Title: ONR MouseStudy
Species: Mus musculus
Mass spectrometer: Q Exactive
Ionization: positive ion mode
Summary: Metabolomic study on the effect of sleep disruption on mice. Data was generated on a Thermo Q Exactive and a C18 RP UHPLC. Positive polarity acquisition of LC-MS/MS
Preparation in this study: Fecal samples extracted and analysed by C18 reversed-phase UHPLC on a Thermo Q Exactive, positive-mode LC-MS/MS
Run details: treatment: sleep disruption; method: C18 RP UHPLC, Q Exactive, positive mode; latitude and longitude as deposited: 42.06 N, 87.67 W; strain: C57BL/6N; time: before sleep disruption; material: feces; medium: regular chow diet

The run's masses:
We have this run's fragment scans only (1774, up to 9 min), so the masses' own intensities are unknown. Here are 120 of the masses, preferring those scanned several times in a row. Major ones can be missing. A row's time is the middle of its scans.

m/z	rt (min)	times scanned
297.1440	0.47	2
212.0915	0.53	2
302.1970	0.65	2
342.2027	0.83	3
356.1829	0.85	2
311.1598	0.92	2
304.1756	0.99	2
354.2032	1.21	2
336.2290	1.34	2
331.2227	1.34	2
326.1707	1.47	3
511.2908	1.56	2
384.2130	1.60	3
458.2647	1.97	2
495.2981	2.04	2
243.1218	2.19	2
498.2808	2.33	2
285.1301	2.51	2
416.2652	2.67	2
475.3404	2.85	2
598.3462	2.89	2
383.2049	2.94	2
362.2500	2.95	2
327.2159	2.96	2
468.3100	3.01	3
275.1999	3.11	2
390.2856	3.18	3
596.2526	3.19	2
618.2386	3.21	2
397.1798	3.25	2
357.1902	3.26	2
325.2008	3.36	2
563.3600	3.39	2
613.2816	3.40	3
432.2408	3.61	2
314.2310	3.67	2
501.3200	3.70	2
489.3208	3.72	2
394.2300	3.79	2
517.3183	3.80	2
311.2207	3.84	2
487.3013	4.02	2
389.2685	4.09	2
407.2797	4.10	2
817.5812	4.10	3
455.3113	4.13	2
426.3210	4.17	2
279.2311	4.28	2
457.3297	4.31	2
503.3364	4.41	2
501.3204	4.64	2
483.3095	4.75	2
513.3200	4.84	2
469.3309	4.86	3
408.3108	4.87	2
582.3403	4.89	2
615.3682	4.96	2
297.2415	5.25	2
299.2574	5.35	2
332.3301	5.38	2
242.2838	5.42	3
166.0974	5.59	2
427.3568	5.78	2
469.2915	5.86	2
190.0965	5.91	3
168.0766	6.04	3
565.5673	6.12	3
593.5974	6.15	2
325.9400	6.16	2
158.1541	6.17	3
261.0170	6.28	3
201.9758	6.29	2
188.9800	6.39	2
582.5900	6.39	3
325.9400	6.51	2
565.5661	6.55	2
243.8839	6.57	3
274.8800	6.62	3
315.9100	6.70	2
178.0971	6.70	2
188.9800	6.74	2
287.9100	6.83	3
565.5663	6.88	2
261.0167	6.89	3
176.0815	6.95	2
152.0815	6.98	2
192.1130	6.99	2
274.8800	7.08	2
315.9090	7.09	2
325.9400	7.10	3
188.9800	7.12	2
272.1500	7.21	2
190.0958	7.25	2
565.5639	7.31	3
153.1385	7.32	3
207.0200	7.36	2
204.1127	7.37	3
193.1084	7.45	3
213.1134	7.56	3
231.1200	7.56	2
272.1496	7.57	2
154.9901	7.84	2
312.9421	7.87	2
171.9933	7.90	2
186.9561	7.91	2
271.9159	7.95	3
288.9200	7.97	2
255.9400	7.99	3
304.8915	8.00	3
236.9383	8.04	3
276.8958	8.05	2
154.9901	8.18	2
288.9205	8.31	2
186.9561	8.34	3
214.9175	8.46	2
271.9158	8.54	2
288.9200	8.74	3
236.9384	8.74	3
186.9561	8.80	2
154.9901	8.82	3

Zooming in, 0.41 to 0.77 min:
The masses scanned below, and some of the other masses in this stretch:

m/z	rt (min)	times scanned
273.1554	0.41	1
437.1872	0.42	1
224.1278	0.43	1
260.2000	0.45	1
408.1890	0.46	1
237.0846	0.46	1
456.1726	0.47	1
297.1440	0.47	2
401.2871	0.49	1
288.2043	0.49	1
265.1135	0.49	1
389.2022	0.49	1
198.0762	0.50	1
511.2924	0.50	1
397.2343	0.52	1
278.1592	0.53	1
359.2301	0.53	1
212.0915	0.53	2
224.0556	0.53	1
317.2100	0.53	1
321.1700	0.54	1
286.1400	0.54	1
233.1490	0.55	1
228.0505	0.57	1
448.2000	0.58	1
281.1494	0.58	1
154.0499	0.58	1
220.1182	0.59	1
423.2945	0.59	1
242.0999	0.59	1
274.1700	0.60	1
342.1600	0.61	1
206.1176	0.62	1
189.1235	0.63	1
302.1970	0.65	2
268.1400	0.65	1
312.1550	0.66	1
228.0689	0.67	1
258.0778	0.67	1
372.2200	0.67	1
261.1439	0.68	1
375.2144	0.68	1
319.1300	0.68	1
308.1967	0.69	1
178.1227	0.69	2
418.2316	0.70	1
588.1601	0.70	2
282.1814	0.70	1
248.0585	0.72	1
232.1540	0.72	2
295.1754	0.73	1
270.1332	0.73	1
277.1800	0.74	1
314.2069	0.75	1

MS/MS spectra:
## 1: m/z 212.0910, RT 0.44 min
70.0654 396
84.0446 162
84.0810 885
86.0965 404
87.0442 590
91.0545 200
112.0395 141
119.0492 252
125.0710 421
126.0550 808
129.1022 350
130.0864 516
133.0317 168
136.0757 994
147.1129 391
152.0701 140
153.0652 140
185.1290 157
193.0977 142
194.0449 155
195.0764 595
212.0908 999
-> Ion C10H14NO4+, likely [M+H]+ of C10H13NO4; structure open. Confidence 0.90.
Peak assignments:
- 70.0654 C4H8N+
- 84.0446 C4H6NO+
- 84.0810 C5H10N+
- 87.0442 C4H7O2+
- 91.0545 C7H7+
- 112.0395 C5H6NO2+
- 119.0492 C8H7O+ loss of C2H7NO3
- 126.0550 C6H8NO2+ loss of C4H6O2
- 130.0864 C6H12NO2+ loss of C4H2O2
- 136.0757 C8H10NO+ loss of C2H4O3
- 152.0701 C8H10NO2+ loss of C2H4O2
- 212.0908 C10H14NO4+ precursor

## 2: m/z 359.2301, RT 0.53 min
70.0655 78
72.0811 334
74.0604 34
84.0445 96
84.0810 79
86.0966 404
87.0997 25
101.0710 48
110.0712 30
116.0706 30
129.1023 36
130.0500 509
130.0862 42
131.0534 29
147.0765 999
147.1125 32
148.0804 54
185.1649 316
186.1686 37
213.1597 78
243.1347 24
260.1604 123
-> Ion C16H31N4O5+, likely [M+H]+ of C16H30N4O5; structure open. Confidence 0.99. Class: Polypeptides.
Candidates for C16H30N4O5 [M+H]+, with the chance of each:
- Val-Leu-Gln, CC(C)CC(NC(=O)C(N)C(C)C)C(=O)NC(CCC(N)=O)C(=O)O 0.21
- Val-Ile-Gln, CCC(C)C(NC(=O)C(N)C(C)C)C(=O)NC(CCC(N)=O)C(=O)O 0.12
- not listed 0.67
Peak assignments:
- 70.0655 C4H8N+
- 72.0811 C4H10N+
- 84.0445 C4H6NO+
- 84.0810 C5H10N+
- 86.0966 C5H12N+
- 101.0710 C4H9N2O+
- 130.0500 C5H8NO3+
- 130.0862 C6H12NO2+
- 147.0765 C5H11N2O3+
- 185.1649 C10H21N2O+
- 213.1597 C11H21N2O2+
- 260.1604 C11H22N3O4+ loss of C5H9NO

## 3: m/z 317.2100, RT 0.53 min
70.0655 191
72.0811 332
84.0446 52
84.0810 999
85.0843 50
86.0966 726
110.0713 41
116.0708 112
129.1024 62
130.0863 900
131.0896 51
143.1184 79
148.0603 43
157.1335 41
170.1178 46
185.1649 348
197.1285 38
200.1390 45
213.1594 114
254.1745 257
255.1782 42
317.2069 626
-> Ion C15H29N2O5+, likely [M+H]+ of C15H28N2O5; structure open. Confidence 0.76.
Candidates for C15H28N2O5 [M+H]+, with the chance of each:
- 9-[[(5S)-5-amino-5-carboxypentyl]amino]-9-oxononanoic acid, NC(CCCCNC(=O)CCCCCCCC(=O)O)C(=O)O 0.07
- 9-[[(1S)-5-amino-1-carboxypentyl]amino]-9-oxononanoic acid, NCCCCC(NC(=O)CCCCCCCC(=O)O)C(=O)O (in silico) 0.05
- not listed 0.88
Peak assignments:
- 70.0655 C4H8N+
- 72.0811 C4H10N+
- 84.0446 C4H6NO+
- 84.0810 C5H10N+
- 86.0966 C5H12N+
- 116.0708 C5H10NO2+
- 129.1024 C6H13N2O+
- 130.0863 C6H12NO2+
- 143.1184 C7H15N2O+
- 148.0603 C5H10NO4+
- 157.1335 C8H17N2O+
- 170.1178 C9H16NO2+
- 185.1649 C10H21N2O+
- 213.1594 C11H21N2O2+
- 254.1745 C14H24NO3+ loss of CH5NO2
- 317.2069 C15H29N2O5+ precursor

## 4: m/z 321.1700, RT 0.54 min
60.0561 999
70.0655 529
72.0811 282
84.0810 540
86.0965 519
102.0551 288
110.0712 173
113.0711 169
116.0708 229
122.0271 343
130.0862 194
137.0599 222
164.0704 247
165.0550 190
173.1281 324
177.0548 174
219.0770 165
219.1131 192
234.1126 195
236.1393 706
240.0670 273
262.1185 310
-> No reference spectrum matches. No confident formula. Low-mass fragments fit 116.0708 C5H10NO2+, 113.0711 C5H9N2O+, 102.0551 C4H8NO2+, 86.0965 C5H12N+, 84.0810 C5H10N+, 72.0811 C4H10N+, 70.0655 C4H8N+. Possible markers: 86.0965 (leucine or isoleucine immonium), 84.0810 (lysine or pipecolate immonium), 70.0655 (proline immonium).

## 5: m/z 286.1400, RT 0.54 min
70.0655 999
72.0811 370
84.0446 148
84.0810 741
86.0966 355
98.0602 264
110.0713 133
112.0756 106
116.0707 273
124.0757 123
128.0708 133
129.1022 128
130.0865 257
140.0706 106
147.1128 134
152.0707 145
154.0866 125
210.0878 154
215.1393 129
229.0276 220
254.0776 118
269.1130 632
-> Best formula C12H19N3O5 as [M+H]+; not identified further.
Peak assignments:
- 70.0655 C4H8N+
- 72.0811 C4H10N+
- 84.0446 C4H6NO+
- 84.0810 C5H10N+
- 86.0966 C5H12N+
- 98.0602 C5H8NO+
- 110.0713 C5H8N3+
- 112.0756 C6H10NO+
- 116.0707 C5H10NO2+
- 124.0757 C7H10NO+
- 128.0708 C6H10NO2+
- 129.1022 C6H13N2O+
- 130.0865 C6H12NO2+
- 140.0706 C7H10NO2+
- 147.1128 C6H15N2O2+
- 152.0707 C8H10NO2+
- 154.0866 C8H12NO2+
- 210.0878 C9H12N3O3+ loss of C3H8O2
- 215.1393 C10H19N2O3+ loss of C2HNO2
- 269.1130 C12H17N2O5+ loss of NH3

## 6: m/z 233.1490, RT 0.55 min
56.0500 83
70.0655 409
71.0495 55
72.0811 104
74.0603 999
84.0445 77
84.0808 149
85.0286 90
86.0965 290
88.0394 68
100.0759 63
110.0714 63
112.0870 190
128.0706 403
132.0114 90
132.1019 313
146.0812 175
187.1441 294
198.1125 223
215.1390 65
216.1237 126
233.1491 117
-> Ion C10H21N2O4+, likely [M+H]+ of C10H20N2O4; structure open. Confidence 0.99. Class: Carboxylic acids and derivatives.
Candidates for C10H20N2O4 [M+H]+, with the chance of each:
- Threonylleucine, CC(C)CC(NC(=O)C(N)C(C)O)C(=O)O 0.07
- Thr-Ile, CCC(C)C(NC(=O)C(N)C(C)O)C(=O)O 0.06
- not listed 0.87
Peak assignments:
- 56.0500 C3H6N+
- 70.0655 C4H8N+
- 71.0495 C4H7O+
- 72.0811 C4H10N+
- 74.0603 C3H8NO+
- 84.0445 C4H6NO+
- 84.0808 C5H10N+
- 85.0286 C4H5O2+
- 86.0965 C5H12N+
- 88.0394 C3H6NO2+
- 100.0759 C5H10NO+
- 128.0706 C6H10NO2+
- 132.1019 C6H14NO2+
- 146.0812 C6H12NO3+ loss of C4H9NO
- 187.1441 C9H19N2O2+ loss of CH2O2
- 198.1125 C10H16NO3+ loss of H2O + NH3
- 215.1390 C10H19N2O3+ loss of H2O
- 216.1237 C10H18NO4+ loss of NH3
- 233.1491 C10H21N2O4+ precursor

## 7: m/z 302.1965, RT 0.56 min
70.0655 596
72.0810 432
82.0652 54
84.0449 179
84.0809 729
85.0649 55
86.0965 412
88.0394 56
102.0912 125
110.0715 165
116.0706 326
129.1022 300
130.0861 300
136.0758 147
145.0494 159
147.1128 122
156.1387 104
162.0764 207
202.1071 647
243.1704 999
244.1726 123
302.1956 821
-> The ion is C15H28NO5+. A better scan would help confirm this. Confidence 0.92.
Peak assignments:
- 70.0655 C4H8N+
- 72.0810 C4H10N+
- 82.0652 C5H8N+
- 84.0449 C4H6NO+
- 84.0809 C5H10N+
- 85.0649 C5H9O+
- 86.0965 C5H12N+
- 88.0394 C3H6NO2+
- 102.0912 C5H12NO+
- 116.0706 C5H10NO2+
- 130.0861 C6H12NO2+
- 136.0758 C8H10NO+
- 145.0494 C6H9O4+
- 156.1387 C9H18NO+
- 162.0764 C6H12NO4+
- 202.1071 C9H16NO4+
- 302.1956 C15H28NO5+ precursor

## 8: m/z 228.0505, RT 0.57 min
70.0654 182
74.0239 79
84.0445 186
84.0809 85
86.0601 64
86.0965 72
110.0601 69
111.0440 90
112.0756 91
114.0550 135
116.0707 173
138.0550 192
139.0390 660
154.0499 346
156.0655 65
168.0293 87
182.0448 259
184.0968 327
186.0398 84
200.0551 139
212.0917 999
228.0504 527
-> Ion C9H10NO6+, likely [M+H]+ of C9H9NO6; structure open. Confidence 0.77.
Peak assignments:
- 74.0239 C2H4NO2+
- 84.0445 C4H6NO+
- 110.0601 C6H8NO+
- 111.0440 C6H7O2+
- 112.0756 C6H10NO+
- 114.0550 C5H8NO2+
- 138.0550 C7H8NO2+ loss of C2H2O4
- 139.0390 C7H7O3+ loss of C2H3NO3
- 154.0499 C7H8NO3+ loss of C2H2O3
- 156.0655 C7H10NO3+ loss of C2O3
- 168.0293 C7H6NO4+ loss of C2H4O2
- 182.0448 C8H8NO4+ loss of CH2O2
- 186.0398 C7H8NO5+ loss of C2H2O
- 200.0551 C8H10NO5+ loss of CO
- 228.0504 C9H10NO6+ precursor

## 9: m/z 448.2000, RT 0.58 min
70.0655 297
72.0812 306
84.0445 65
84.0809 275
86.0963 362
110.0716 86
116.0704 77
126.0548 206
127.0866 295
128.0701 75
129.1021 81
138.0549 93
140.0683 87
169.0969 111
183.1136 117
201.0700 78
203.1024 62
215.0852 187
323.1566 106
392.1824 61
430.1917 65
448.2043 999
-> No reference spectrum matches. No confident formula. Neutral losses: H2O to 430.1917. Low-mass fragments fit 116.0704 C5H10NO2+, 86.0963 C5H12N+, 84.0809 C5H10N+, 84.0445 C4H6NO+, 72.0812 C4H10N+, 70.0655 C4H8N+. Possible markers: 86.0963 (leucine or isoleucine immonium), 84.0809 (lysine or pipecolate immonium), 84.0445 (glutamate or glutamine fragment).

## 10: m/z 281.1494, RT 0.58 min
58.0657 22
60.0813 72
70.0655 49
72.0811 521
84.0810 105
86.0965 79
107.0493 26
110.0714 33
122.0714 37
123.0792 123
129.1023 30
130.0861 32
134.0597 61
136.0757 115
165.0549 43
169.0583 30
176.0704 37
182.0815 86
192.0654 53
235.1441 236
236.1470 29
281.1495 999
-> The ion is C14H21N2O4+. Confidence 0.98. Class: Carboxylic acids and derivatives.
Peak assignments:
- 58.0657 C3H8N+
- 60.0813 C3H10N+
- 70.0655 C4H8N+
- 72.0811 C4H10N+
- 84.0810 C5H10N+
- 86.0965 C5H12N+
- 107.0493 C7H7O+
- 123.0792 C8H11O+
- 129.1023 C6H13N2O+
- 130.0861 C6H12NO2+
- 134.0597 C8H8NO+
- 136.0757 C8H10NO+
- 165.0549 C9H9O3+
- 176.0704 C10H10NO2+
- 182.0815 C9H12NO3+ loss of C5H9NO
- 192.0654 C10H10NO3+ loss of C4H11NO
- 235.1441 C13H19N2O2+ loss of CH2O2
- 281.1495 C14H21N2O4+ precursor

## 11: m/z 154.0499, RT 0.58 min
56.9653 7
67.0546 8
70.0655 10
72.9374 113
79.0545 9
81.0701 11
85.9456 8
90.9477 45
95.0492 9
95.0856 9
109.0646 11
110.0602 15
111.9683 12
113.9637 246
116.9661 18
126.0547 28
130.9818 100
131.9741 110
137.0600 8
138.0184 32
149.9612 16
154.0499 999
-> Likely inorganic or metal-containing ion. Confidence 0.80.

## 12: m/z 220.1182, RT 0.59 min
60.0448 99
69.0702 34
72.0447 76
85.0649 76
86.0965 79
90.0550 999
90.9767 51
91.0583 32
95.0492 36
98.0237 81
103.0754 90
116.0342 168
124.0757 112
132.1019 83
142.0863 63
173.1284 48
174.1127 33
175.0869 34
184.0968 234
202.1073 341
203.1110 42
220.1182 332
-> C9H17NO5, seen as [M+H]+. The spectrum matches pantothenic acid, CC(C)(CO)C(O)C(O)=NCCC(=O)O (MSI level 2). Compound class: Organooxygen compounds.
Peak assignments:
- 69.0702 C5H9+
- 72.0447 C3H6NO+
- 85.0649 C5H9O+
- 86.0965 C5H12N+
- 90.0550 C3H8NO2+
- 95.0492 C6H7O+
- 98.0237 C4H4NO2+
- 103.0754 C5H11O2+ (piece *C(O)C(C)(C)CO)
- 116.0342 C4H6NO3+ (piece *C(O)=NCCC(=O)O)
- 124.0757 C7H10NO+
- 142.0863 C7H12NO2+ loss of C2H6O3
- 174.1127 C8H16NO3+ loss of CH2O2
- 184.0968 C9H14NO3+ loss of 2 H2O
- 202.1073 C9H16NO4+ loss of H2O
- 220.1182 C9H18NO5+ precursor

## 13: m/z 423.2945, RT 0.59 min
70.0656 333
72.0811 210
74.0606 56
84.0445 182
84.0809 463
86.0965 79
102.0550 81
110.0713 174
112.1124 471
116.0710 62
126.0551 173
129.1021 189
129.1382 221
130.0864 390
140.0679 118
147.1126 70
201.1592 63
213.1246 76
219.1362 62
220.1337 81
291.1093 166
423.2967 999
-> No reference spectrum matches. No confident formula. Low-mass fragments fit 129.1382 C7H17N2+, 116.0710 C5H10NO2+, 112.1124 C7H14N+, 102.0550 C4H8NO2+, 86.0965 C5H12N+, 84.0809 C5H10N+, 84.0445 C4H6NO+, 74.0606 C3H8NO+, 72.0811 C4H10N+, 70.0656 C4H8N+. Possible markers: 86.0965 (leucine or isoleucine immonium), 84.0809 (lysine or pipecolate immonium), 84.0445 (glutamate or glutamine fragment).

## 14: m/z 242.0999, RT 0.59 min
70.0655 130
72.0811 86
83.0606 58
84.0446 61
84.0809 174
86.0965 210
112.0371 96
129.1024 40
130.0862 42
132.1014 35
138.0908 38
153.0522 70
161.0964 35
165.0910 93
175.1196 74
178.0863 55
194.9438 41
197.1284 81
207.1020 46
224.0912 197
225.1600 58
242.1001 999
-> Elutes with scan 12, and together they fit one molecule, C9H17NO5, as [M+H]+ there and [M+Na]+ here. So this ion is probably C9H17NNaO5+.
Candidates for C9H17NO5 [M+Na]+, with the chance of each:
- pantothenic acid, CC(C)(CO)C(O)C(=O)NCCC(=O)O 0.17
- not listed 0.83
Peak assignments:
- 70.0655 C4H8N+
- 72.0811 C4H10N+
- 84.0446 C4H6NO+
- 84.0809 C5H10N+
- 86.0965 C5H12N+
- 112.0371 C3H7NNaO2+
- 130.0862 C6H12NO2+
- 132.1014 C6H14NO2+
- 138.0908 C8H12NO+
- 153.0522 C6H10NaO3+ loss of C3H7NO2
- 242.1001 C9H17NNaO5+ precursor

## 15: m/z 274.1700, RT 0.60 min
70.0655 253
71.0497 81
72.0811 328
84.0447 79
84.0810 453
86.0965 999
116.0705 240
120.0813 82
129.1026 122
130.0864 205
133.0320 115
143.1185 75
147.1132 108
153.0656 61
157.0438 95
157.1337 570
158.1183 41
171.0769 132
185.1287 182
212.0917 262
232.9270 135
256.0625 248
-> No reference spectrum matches. No confident formula. Low-mass fragments fit 86.0965 C5H12N+, 84.0810 C5H10N+, 84.0447 C4H6NO+, 72.0811 C4H10N+, 70.0655 C4H8N+. Possible markers: 86.0965 (leucine or isoleucine immonium), 84.0810 (lysine or pipecolate immonium), 70.0655 (proline immonium).

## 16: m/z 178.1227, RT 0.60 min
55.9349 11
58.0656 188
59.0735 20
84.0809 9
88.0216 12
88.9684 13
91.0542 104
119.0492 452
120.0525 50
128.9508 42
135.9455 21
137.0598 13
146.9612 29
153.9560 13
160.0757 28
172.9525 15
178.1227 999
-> The ion is C11H16NO+. A better scan would help confirm this. Confidence 0.98.
Candidates for C11H16NO [M]+, with the chance of each:
- (2-formylphenyl)methyl-trimethylazanium, C[N+](C)(C)Cc1ccccc1C=O 0.34
- (3-formylphenyl)methyl-trimethylazanium, C[N+](C)(C)Cc1cccc(C=O)c1 0.17
- trimethyl(phenacyl)azanium, C[N+](C)(C)CC(=O)c1ccccc1 0.07
- (4-formylphenyl)methyl-trimethylazanium, C[N+](C)(C)Cc1ccc(C=O)cc1 0.05
- not listed 0.37
Peak assignments:
- 58.0656 C3H8N+
- 91.0542 C7H7+ loss of C4H9NO
- 119.0492 C8H7O+ loss of C3H9N
- 178.1227 C11H16NO+ precursor

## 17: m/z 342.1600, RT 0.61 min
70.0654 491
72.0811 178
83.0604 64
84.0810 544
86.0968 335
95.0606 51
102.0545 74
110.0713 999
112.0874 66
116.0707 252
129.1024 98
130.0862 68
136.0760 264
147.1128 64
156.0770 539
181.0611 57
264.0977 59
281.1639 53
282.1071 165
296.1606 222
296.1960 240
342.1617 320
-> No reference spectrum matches. No confident formula. Low-mass fragments fit 116.0707 C5H10NO2+, 102.0545 C4H8NO2+, 95.0606 C5H7N2+, 86.0968 C5H12N+, 84.0810 C5H10N+, 83.0604 C4H7N2+, 72.0811 C4H10N+, 70.0654 C4H8N+. Possible markers: 86.0968 (leucine or isoleucine immonium), 84.0810 (lysine or pipecolate immonium), 70.0654 (proline immonium).

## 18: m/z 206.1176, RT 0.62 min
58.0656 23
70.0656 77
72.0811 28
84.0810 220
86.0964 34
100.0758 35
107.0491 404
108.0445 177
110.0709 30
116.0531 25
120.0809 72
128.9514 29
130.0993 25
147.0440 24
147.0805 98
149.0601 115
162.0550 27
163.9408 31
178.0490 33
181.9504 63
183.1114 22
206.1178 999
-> The ion is C12H16NO2+. Confidence 0.98.
Candidates for C12H15NO2 [M+H]+, with the chance of each:
- N-cyclopropyl-3-(4-hydroxyphenyl)propanamide, O=C(CCc1ccc(O)cc1)NC1CC1 0.41
- not listed 0.59
Peak assignments:
- 58.0656 C3H8N+
- 70.0656 C4H8N+
- 72.0811 C4H10N+
- 84.0810 C5H10N+
- 86.0964 C5H12N+
- 100.0758 C5H10NO+
- 107.0491 C7H7O+ loss of C5H9NO
- 108.0445 C6H6NO+ loss of C6H10O
- 120.0809 C8H10N+ loss of C4H6O2
- 147.0440 C9H7O2+ loss of C3H9N
- 147.0805 C10H11O+ loss of C2H5NO
- 149.0601 C9H9O2+ loss of C3H7N
- 162.0550 C9H8NO2+ loss of C3H8
- 206.1178 C12H16NO2+ precursor

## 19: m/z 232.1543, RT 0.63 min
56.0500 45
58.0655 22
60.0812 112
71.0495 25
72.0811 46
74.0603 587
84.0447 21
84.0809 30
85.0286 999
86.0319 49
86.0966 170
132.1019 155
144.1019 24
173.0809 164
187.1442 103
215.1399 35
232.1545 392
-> Fragments are those of a acylcarnitine. Mass fits CAR 4:0, C11H21NO4, as [M+H]+. Branching and the place of the chain on the backbone are not determined.
Peak assignments:
- 56.0500 C3H6N+
- 60.0812 C3H10N+
- 72.0811 C4H10N+
- 74.0603 C3H8NO+
- 85.0286 C4H5O2+
- 86.0966 C5H12N+
- 132.1019 C6H14NO2+
- 173.0809 C8H13O4+ loss of C3H9N
- 232.1545 C11H22NO4+ precursor

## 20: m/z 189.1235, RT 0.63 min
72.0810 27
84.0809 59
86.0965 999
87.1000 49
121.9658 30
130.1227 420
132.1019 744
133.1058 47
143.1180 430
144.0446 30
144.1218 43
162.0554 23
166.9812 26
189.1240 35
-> Ion C8H17N2O3+, likely [M+H]+ of C8H16N2O3; structure open. Confidence 0.94. Class: Carboxylic acids and derivatives.
Candidates for C8H16N2O3 [M+H]+, with the chance of each:
- Gly-Ile, CCC(C)C(NC(=O)CN)C(=O)O 0.15
- Gly-Leu, CC(C)CC(NC(=O)CN)C(=O)O 0.12
- not listed 0.73
Peak assignments:
- 84.0809 C5H10N+
- 86.0965 C5H12N+
- 130.1227 C7H16NO+ loss of CHNO2
- 132.1019 C6H14NO2+ loss of C2H3NO
- 143.1180 C7H15N2O+ loss of CH2O2
- 189.1240 C8H17N2O3+ precursor

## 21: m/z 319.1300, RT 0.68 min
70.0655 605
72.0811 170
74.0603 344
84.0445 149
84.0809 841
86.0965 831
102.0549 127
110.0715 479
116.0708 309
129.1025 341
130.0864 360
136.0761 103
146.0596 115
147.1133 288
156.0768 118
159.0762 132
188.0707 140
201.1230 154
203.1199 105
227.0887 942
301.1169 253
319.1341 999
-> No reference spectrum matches. No confident formula. Low-mass fragments fit 116.0708 C5H10NO2+, 102.0549 C4H8NO2+, 86.0965 C5H12N+, 84.0809 C5H10N+, 84.0445 C4H6NO+, 74.0603 C3H8NO+, 72.0811 C4H10N+, 70.0655 C4H8N+. Possible markers: 86.0965 (leucine or isoleucine immonium), 84.0809 (lysine or pipecolate immonium), 84.0445 (glutamate or glutamine fragment).

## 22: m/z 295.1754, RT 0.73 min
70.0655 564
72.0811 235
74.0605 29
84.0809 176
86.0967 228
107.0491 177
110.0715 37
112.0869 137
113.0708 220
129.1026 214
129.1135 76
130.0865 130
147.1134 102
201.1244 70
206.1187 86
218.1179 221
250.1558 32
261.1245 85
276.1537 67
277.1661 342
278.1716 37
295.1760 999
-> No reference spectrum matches. Formula candidates: C14H23N4O3+ 0.86. Top candidate: [M+H]+ of C14H22N4O3. Assuming C14H23N4O3+: assigned ions: 277.1661 C14H21N4O2+, 250.1558 C13H20N3O2+, 218.1179 C13H16NO2+, 206.1187 C12H16NO2+, 201.1244 C9H17N2O3+, 147.1134 C6H15N2O2+, 130.0865 C6H12NO2+, 129.1135 C5H13N4+, 129.1026 C6H13N2O+, 113.0708 C5H9N2O+, 112.0869 C5H10N3+, 110.0715 C5H8N3+, 107.0491 C7H7O+, 86.0967 C5H12N+, 84.0809 C5H10N+, 74.0605 C3H8NO+, 72.0811 C4H10N+, 70.0655 C4H8N+. Neutral losses: H2O to 277.1661.

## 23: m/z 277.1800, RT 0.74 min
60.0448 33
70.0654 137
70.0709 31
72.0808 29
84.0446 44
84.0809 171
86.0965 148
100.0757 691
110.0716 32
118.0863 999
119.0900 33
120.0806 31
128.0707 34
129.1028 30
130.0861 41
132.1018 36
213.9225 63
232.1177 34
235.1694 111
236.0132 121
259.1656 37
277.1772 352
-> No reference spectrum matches. No confident formula. Neutral losses: C2H2O to 235.1694. Low-mass fragments fit 86.0965 C5H12N+, 84.0809 C5H10N+, 70.0654 C4H8N+. Possible markers: 84.0809 (lysine or pipecolate immonium).

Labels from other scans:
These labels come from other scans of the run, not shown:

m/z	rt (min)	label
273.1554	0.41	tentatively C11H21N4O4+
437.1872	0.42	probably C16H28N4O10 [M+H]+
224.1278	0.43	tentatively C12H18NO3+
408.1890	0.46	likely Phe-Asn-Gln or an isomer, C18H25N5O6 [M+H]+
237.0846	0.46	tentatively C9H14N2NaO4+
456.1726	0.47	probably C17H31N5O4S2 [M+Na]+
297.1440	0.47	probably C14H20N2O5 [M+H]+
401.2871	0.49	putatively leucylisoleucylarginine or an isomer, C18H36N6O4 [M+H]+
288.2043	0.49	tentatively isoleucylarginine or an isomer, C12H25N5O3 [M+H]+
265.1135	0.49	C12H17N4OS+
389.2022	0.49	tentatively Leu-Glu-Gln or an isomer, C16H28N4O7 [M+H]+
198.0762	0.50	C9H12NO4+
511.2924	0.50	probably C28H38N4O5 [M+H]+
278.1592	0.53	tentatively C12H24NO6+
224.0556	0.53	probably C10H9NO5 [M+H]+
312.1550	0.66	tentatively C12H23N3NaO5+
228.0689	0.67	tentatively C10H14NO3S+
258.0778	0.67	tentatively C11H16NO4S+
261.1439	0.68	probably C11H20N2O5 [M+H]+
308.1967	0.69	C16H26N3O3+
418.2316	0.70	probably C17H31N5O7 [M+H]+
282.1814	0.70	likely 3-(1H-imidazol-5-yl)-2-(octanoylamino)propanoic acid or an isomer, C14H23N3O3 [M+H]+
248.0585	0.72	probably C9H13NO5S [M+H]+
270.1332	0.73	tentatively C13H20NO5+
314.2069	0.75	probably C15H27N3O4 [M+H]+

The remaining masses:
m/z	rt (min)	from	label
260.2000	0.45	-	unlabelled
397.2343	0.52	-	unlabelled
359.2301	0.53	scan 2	probably C16H30N4O5 [M+H]+
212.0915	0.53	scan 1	probably C10H13NO4 [M+H]+
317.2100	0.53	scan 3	probably C15H28N2O5 [M+H]+
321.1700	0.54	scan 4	unlabelled
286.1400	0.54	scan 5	probably C12H19N3O5 [M+H]+
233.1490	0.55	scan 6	probably C10H20N2O4 [M+H]+
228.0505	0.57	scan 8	probably C9H9NO6 [M+H]+
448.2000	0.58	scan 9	unlabelled
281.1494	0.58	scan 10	C14H21N2O4+
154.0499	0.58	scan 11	probably an inorganic or metal-containing ion
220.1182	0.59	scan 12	putatively pantothenic acid, C9H17NO5 [M+H]+
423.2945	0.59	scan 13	unlabelled
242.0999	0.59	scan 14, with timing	probably [M+Na]+ of the molecule that gives 220.1182 (putatively pantothenic acid)
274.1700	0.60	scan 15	unlabelled
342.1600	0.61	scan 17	unlabelled
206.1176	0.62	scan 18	C12H16NO2+
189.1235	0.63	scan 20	probably C8H16N2O3 [M+H]+
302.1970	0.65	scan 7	probably C15H28NO5+
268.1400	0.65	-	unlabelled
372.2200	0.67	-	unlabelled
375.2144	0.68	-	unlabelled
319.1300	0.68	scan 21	unlabelled
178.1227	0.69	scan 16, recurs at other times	probably C11H16NO+ (perhaps background, or a peak's tail)
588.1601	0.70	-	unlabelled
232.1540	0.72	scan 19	CAR 4:0, C11H21NO4 [M+H]+
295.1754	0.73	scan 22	unlabelled
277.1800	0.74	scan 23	unlabelled

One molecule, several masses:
- At 0.59 min, 2 masses probably come from one molecule, putatively pantothenic acid (C9H17NO5): 220.1182 [M+H]+ and 242.0999 [M+Na]+.